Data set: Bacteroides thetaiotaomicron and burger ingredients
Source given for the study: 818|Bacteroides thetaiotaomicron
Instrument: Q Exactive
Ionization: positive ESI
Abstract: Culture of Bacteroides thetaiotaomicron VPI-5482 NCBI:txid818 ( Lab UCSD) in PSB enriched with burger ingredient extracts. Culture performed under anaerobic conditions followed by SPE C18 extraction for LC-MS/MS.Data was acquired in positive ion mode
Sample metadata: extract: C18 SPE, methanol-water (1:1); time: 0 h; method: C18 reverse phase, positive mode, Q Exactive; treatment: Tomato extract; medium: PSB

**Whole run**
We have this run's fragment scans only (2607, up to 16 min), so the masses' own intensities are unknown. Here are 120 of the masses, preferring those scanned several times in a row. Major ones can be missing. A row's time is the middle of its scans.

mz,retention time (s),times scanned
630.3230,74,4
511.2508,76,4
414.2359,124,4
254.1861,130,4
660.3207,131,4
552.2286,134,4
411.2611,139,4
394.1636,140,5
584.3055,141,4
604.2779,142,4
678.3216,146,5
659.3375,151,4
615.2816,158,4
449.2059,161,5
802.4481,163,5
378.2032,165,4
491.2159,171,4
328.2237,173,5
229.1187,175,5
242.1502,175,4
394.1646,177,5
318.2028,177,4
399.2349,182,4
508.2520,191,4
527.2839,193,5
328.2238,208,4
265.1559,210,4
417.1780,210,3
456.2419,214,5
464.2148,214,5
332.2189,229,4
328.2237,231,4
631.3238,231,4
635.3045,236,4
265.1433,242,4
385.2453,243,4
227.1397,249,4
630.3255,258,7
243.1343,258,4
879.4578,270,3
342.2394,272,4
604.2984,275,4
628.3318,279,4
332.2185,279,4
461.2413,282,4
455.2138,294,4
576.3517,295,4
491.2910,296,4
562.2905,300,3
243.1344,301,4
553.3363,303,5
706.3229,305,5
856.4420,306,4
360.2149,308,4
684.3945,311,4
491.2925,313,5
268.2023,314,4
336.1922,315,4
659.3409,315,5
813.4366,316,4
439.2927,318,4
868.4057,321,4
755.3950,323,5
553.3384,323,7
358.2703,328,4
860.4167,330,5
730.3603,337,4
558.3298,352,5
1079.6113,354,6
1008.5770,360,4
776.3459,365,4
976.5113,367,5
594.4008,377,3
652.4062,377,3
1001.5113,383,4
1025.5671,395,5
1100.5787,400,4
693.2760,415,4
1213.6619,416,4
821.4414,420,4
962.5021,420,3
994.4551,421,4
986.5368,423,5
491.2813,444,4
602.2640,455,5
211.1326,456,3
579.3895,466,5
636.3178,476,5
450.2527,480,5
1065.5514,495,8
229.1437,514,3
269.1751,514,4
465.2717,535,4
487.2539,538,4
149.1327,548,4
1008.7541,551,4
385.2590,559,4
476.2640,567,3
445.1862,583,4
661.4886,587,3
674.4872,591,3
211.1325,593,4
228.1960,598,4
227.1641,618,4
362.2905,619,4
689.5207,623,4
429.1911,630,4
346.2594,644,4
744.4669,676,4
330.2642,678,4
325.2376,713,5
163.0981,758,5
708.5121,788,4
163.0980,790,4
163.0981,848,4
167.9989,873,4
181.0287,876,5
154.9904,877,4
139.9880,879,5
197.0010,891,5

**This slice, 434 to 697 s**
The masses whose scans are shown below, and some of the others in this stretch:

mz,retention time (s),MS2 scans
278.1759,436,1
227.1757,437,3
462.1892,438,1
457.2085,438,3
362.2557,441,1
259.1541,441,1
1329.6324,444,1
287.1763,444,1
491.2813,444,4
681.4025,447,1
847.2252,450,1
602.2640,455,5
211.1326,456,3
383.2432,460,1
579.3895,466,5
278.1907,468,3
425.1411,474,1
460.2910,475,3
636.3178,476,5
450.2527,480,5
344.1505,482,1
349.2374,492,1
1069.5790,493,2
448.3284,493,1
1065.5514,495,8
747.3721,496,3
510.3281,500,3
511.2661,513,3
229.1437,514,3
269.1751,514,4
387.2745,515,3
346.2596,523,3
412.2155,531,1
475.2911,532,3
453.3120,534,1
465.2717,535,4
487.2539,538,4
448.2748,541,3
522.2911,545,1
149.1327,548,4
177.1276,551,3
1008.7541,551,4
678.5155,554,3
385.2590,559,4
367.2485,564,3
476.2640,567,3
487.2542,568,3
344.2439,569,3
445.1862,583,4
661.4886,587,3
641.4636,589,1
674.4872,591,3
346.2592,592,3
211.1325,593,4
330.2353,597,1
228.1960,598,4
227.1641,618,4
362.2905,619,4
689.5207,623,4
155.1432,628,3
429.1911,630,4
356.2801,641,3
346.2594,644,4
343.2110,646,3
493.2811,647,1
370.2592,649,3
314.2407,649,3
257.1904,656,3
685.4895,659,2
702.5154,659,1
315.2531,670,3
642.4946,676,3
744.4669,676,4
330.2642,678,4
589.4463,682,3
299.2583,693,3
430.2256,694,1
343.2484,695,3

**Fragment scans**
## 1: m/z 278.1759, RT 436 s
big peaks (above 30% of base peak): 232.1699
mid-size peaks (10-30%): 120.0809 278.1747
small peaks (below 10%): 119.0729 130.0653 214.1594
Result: Fragments: 232.1699 C15H22NO+, 120.0809 C8H10N+. C16H24NO3+; most likely C16H23NO3 as [M+H]+. No structure assigned. Likely class: Carboxylic acids and derivatives.
Structure candidates for C16H23NO3 [M+H]+, most likely first:
  CCCCCC(=O)CNC(Cc1ccccc1)C(=O)O (in silico), p=0.18
  something else, p=0.82

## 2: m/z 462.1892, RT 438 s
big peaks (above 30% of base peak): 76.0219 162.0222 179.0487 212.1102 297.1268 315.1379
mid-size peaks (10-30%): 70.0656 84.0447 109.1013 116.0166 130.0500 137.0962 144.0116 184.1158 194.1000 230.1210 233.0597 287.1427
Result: Assigned ions: 315.1379 C14H23N2O4S+, 297.1268 C14H21N2O3S+, 162.0222 C5H8NO3S+, 76.0219 C2H6NS+. C19H32N3O8S+; most likely C19H31N3O8S as [M+H]+. No structure assigned. Likely class: Carboxylic acids and derivatives.
Structure candidates for C19H31N3O8S [M+H]+, most likely first:
  CCCCCC(O)C=C(C=O)NC(CCC(=O)NC(CS)C(=O)NCC(=O)O)C(=O)O, p=0.19
  something else, p=0.81

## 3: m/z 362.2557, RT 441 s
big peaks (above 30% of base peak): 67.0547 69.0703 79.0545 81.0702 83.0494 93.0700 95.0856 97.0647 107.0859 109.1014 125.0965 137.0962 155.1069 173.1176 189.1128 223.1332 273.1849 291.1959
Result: Peaks explained: 291.1959 C18H27O3+, 83.0494 C5H7O+, 69.0703 C5H9+. C18H36NO6+; most likely C18H32O6 as [M+NH4]+. No structure assigned.
Structure candidates for C18H32O6 [M+NH4]+, most likely first:
  delta14-9-PhytoF, CCC(O)C=CC(O)C1CC(O)C(CCCCCCCC(=O)O)O1, p=0.05
  delta10-13-PhytoF, CCC1OC(C(O)C=CC(O)CCCCCCCC(=O)O)CC1O, p=0.04
  delta14-10-PhytoF, CCC(O)C=CC1OC(C(O)CCCCCCCC(=O)O)CC1O, p=0.04
  FA 18:2+4O, CCC(O)C1CC(O)C(C=CC(O)CCCCCCCC(=O)O)O1, p=0.03
  something else, p=0.84

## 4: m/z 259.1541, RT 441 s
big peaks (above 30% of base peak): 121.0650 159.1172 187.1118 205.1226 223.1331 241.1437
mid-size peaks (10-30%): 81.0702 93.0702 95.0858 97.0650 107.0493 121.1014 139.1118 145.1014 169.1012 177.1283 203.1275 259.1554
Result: Fragments: 241.1437 C13H21O4+, 205.1226 C13H17O2+, 121.0650 C8H9O+. C13H23O5+; most likely C13H22O5 as [M+H]+. No structure assigned.
Structure candidates for C13H22O5 [M+H]+, most likely first:
  O=C(O)CCCCCCCCC(=O)CCC(=O)O (in silico), p=0.12
  7-oxotridecanedioic acid, O=C(O)CCCCCC(=O)CCCCCC(=O)O, p=0.04
  something else, p=0.84

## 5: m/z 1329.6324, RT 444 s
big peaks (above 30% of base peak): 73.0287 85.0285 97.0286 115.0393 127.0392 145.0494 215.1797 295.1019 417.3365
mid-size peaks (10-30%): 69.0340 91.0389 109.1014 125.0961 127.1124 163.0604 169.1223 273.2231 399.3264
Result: Assigned product ions: 417.3365 C27H45O3+, 215.1797 C16H23+, 145.0494 C6H9O4+, 127.0392 C6H7O3+, 97.0286 C5H5O2+, 85.0285 C4H5O2+. C61H101O31+; most likely C61H100O31 as [M+H]+. No structure assigned.

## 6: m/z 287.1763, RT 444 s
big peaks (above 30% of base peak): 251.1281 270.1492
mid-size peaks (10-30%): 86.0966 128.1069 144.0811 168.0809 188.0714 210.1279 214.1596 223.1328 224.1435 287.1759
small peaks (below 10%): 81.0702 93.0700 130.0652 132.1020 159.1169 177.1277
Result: Fragments: 270.1492 C17H20NO2+, 224.1435 C16H18N+, 214.1596 C15H20N+, 210.1279 C15H16N+, 168.0809 C12H10N+, 86.0966 C5H12N+. The ion is C17H23N2O2+.
Structure candidates for C17H22N2O2 [M+H]+, most likely first:
  CCCCCC1NC(C(=O)O)Cc2c1[nH]c1ccccc21, p=0.10
  something else, p=0.90

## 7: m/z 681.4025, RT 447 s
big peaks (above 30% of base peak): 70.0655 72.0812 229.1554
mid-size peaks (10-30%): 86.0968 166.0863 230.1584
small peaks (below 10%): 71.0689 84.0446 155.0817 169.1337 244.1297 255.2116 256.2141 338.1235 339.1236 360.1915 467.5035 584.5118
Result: Fragments with one fitting formula: 169.1337 C9H17N2O+, 86.0968 C5H12N+, 84.0446 C4H6NO+, 72.0812 C4H10N+, 70.0655 C4H8N+.

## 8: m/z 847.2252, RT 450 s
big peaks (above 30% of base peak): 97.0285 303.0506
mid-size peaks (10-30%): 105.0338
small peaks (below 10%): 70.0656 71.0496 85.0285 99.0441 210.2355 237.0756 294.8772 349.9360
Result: Assigned product ions: 303.0506 C15H11O7+, 105.0338 C7H5O+, 97.0285 C5H5O2+. Tentatively CC1OC(OCC2OC(Oc3c(-c4ccc(O)c(O)c4)oc4cc(O)cc(O)c4c3=O)C(OC3OCC(O)(COC(=O)c4ccccc4)C3O)C(O)C2O)C(O)C(O)C1O or a related isomer (C39H42O21, [M+H]+). Likely class: Flavonoids.
Structure candidates for C39H42O21 [M+H]+, most likely first:
  CC1OC(OCC2OC(Oc3c(-c4ccc(O)c(O)c4)oc4cc(O)cc(O)c4c3=O)C(OC3OCC(O)(COC(=O)c4ccccc4)C3O)C(O)C2O)C(O)C(O)C1O, p=0.42
  something else, p=0.58

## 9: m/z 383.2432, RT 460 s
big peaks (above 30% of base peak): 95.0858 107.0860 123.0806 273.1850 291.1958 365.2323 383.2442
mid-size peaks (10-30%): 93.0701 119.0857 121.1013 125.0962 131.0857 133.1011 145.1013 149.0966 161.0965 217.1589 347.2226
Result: Peaks explained: 365.2323 C21H33O5+, 291.1958 C18H27O3+, 273.1850 C18H25O2+, 123.0806 C8H11O+, 107.0860 C8H11+, 95.0858 C7H11+. Best ion formula, uncertain: C21H35O6+.

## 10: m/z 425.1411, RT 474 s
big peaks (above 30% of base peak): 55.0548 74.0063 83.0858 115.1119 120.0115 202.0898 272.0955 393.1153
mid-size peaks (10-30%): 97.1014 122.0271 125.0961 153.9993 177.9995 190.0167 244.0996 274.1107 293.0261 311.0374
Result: C16H29N2O7S2+; most likely C16H28N2O7S2 as [M+H]+. No structure assigned. Likely class: Carboxylic acids and derivatives.

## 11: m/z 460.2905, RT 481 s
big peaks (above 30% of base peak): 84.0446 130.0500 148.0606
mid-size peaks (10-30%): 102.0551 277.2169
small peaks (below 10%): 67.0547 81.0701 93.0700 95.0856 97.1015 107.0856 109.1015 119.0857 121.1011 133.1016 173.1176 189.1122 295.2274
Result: Assigned product ions: 148.0606 C5H10NO4+, 130.0500 C5H8NO3+. C23H42NO8+; most likely C23H41NO8 as [M+H]+. No structure assigned. Likely class: Carboxylic acids and derivatives.

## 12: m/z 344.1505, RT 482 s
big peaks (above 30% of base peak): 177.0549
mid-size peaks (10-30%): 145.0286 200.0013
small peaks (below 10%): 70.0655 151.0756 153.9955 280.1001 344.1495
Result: Peaks explained: 177.0549 C10H9O3+, 151.0756 C9H11O2+, 145.0286 C9H5O2+. The ion is C19H22NO5+. Likely class: Cinnamic acids and derivatives.

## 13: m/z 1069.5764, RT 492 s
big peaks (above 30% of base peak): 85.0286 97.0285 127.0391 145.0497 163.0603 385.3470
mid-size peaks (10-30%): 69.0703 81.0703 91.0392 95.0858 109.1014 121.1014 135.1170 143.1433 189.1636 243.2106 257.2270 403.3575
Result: Peaks explained: 385.3470 C27H45O+, 145.0497 C6H9O4+, 85.0286 C4H5O2+. C51H89O23+; most likely C51H88O23 as [M+H]+. No structure assigned. Likely class: Steroids and steroid derivatives.

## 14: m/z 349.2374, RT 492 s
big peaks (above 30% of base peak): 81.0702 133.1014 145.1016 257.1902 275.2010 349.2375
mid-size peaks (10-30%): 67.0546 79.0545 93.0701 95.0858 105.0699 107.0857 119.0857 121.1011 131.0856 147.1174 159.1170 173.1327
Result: Assigned ions: 275.2010 C18H27O2+, 145.1016 C11H13+, 81.0702 C6H9+. The ion is C21H33O4+.

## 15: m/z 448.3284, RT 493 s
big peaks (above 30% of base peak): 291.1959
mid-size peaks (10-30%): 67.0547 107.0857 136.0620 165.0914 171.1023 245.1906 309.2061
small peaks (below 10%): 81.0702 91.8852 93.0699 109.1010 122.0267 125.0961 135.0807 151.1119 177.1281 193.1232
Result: Fragments with one fitting formula: 171.1023 C9H15O3+, 165.0914 C10H13O2+, 136.0620 C5H6N5+, 107.0857 C8H11+, 67.0547 C5H7+. Candidate ion formulas, none certain: C24H42N5O3+, score 0.27; C23H46NO7+, score 0.10.

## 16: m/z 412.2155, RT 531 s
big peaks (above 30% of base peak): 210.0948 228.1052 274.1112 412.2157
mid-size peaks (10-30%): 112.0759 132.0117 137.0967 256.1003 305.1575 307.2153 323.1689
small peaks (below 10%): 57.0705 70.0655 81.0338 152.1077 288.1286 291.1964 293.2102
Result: Assigned ions: 274.1112 C12H20NO4S+, 228.1052 C11H18NO2S+. C21H34NO5S+; most likely C21H33NO5S as [M+H]+. No structure assigned. Likely class: Carboxylic acids and derivatives.

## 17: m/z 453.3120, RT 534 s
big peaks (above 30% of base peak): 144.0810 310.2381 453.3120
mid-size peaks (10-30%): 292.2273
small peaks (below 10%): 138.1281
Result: Assigned ions: 310.2381 C18H32NO3+, 292.2273 C18H30NO2+, 144.0810 C10H10N+. C28H41N2O3+; most likely C28H40N2O3 as [M+H]+. No structure assigned. Likely class: Indoles and derivatives.

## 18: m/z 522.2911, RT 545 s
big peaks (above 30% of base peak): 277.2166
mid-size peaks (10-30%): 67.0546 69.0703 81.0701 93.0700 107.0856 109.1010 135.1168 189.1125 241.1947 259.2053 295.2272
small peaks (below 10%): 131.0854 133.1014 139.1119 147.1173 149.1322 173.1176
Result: Assigned product ions: 295.2272 C18H31O3+, 277.2166 C18H29O2+, 189.1125 C9H17O4+, 81.0701 C6H9+. Level 4: C24H44NO11+.

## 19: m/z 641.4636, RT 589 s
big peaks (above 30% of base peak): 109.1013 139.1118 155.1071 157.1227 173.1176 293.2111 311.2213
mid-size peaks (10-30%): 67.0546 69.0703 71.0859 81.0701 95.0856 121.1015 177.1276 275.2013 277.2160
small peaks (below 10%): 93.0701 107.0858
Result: Candidate ion formulas, none certain: C36H65O9+, score 0.82. If right, neutral C36H64O9, [M+H]+. Under C36H65O9+: fragment formulas: 293.2111 C18H29O3+, 157.1227 C9H17O2+.

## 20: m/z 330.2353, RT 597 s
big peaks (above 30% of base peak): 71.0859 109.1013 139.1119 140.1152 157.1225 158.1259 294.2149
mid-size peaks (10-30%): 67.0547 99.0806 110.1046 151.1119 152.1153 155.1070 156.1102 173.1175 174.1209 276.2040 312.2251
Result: Mass differences fit H2O to 312.2251, 2 H2O to 294.2149, 3 H2O to 276.2040. The ion is C18H33O5+. What was isolated is the M+1 isotope of that ion.

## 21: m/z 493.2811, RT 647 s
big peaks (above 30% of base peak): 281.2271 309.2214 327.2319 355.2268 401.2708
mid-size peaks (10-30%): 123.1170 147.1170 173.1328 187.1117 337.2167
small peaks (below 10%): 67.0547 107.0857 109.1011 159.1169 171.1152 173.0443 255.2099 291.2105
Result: Fragments with one fitting formula: 173.1328 C13H17+, 159.1169 C12H15+, 147.1170 C11H15+, 123.1170 C9H15+, 109.1011 C8H13+. Candidate ion formulas, none certain: C28H37N4O4+, score 0.16.

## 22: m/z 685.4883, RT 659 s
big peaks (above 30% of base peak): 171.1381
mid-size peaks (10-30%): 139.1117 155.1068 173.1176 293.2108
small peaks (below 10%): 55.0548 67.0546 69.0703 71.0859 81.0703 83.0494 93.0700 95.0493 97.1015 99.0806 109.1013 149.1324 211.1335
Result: Fragment formulas: 293.2108 C18H29O3+, 171.1381 C10H19O2+, 139.1117 C9H15O+. Best ion formula, uncertain: C38H69O10+.

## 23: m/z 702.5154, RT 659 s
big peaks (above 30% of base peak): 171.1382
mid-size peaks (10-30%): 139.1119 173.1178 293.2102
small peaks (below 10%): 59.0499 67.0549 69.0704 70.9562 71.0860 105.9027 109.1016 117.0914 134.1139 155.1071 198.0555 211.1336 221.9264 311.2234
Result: A weak lead: FA 18:2;O3 methyl ester, C19H34O5, [2M+NH4]+. This ion alone may not settle the call.

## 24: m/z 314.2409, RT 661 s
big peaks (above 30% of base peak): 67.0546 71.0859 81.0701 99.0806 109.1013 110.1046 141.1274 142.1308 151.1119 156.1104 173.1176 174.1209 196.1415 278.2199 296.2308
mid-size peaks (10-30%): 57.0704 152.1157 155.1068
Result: Mass differences fit H2O to 296.2308, 2 H2O to 278.2199. The ion is C18H33O4+. What was isolated is the M+1 isotope of that ion.

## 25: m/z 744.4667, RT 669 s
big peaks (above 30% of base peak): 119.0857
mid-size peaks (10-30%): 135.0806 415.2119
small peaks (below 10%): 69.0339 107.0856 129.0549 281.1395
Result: Fragments with one fitting formula: 135.0806 C9H11O+, 119.0857 C9H11+. Candidate ion formulas, none certain: C40H67NNaO10+, score 0.42.

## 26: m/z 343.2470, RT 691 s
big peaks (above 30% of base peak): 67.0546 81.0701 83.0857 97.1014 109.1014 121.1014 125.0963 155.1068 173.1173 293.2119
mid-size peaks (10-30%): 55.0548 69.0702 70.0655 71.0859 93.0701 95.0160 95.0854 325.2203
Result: Fragments with one fitting formula: 173.1173 C9H17O3+, 155.1068 C9H15O2+, 125.0963 C8H13O+, 121.1014 C9H13+, 109.1014 C8H13+.

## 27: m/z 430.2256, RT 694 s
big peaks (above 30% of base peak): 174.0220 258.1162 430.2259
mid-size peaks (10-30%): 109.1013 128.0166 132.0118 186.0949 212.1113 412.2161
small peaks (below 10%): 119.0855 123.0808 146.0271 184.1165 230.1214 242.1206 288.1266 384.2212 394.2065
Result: Mass differences fit H2O to 412.2161. Best ion formula, uncertain: C21H36NO6S+.

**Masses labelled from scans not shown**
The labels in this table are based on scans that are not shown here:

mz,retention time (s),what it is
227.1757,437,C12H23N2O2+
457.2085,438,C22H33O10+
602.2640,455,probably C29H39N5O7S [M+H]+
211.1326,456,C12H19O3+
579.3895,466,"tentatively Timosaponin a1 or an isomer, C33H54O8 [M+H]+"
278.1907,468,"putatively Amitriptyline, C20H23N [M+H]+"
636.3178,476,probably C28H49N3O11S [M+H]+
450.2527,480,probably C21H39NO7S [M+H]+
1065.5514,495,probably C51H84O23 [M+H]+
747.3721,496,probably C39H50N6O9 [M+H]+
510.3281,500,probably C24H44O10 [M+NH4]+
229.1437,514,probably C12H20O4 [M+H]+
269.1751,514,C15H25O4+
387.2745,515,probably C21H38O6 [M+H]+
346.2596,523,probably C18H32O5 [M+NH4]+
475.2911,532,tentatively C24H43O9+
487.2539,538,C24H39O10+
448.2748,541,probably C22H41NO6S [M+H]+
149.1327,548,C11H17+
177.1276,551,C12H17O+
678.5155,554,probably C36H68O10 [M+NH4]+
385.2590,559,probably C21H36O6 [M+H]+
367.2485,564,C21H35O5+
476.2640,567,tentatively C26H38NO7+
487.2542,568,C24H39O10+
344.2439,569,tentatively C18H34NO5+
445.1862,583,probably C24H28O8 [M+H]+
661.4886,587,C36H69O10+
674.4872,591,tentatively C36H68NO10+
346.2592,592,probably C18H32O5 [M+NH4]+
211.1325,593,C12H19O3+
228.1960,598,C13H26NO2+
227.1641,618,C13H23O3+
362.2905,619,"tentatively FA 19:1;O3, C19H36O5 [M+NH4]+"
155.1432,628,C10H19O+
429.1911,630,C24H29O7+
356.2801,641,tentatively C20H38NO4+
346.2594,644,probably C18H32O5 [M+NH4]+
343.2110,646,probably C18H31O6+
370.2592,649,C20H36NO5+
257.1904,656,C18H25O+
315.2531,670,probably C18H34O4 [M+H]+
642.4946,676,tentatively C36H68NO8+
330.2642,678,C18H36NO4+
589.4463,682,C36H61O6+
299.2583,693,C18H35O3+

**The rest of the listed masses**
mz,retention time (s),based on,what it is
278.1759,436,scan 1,probably C16H23NO3 [M+H]+
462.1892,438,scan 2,probably C19H31N3O8S [M+H]+
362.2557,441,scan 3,probably C18H32O6 [M+NH4]+
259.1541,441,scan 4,probably C13H22O5 [M+H]+
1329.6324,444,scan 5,probably C61H100O31 [M+H]+
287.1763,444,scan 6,C17H23N2O2+
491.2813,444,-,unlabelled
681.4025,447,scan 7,unlabelled
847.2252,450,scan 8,"tentatively CC1OC(OCC2OC(Oc3c(-c4ccc(O)c(O)c4)oc4cc(O)cc(O)c4c3=O)C(OC3OCC(O)(COC(=O)c4ccccc4)C3O)C(O)C2O)C(O)C(O)C1O or an isomer, C39H42O21 [M+H]+"
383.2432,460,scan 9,tentatively C21H35O6+
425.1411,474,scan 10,probably C16H28N2O7S2 [M+H]+
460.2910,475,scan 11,probably C23H41NO8 [M+H]+
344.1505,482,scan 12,C19H22NO5+
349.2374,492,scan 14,C21H33O4+
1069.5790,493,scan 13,probably C51H88O23 [M+H]+
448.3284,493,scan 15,unlabelled
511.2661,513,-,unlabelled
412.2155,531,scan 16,probably C21H33NO5S [M+H]+
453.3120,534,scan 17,probably C28H40N2O3 [M+H]+
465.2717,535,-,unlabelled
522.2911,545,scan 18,C24H44NO11+
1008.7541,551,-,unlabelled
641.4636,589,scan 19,unlabelled
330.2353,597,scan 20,perhaps an isotope peak of C18H33O5+
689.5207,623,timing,probably [2M+H]+ of the molecule that gives 362.2905 (tentatively FA 19:1;O3)
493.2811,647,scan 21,unlabelled
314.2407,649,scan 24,perhaps an isotope peak of C18H33O4+
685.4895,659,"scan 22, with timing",probably [2M+H]+ of the molecule that gives 702.5154 (tentatively FA 18:2;O3 methyl ester)
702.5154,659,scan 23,"tentatively FA 18:2;O3 methyl ester, C19H34O5 [2M+NH4]+"
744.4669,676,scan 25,unlabelled
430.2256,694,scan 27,tentatively C21H36NO6S+
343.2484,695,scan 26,unlabelled

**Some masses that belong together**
- At 619 s, 2 masses probably come from one molecule, tentatively FA 19:1;O3 (C19H36O5): 362.2905 [M+NH4]+ and 689.5207 [2M+H]+.
- At 659 s, 2 masses probably come from one molecule, tentatively FA 18:2;O3 methyl ester (C19H34O5): 702.5154 [2M+NH4]+ and 685.4895 [2M+H]+.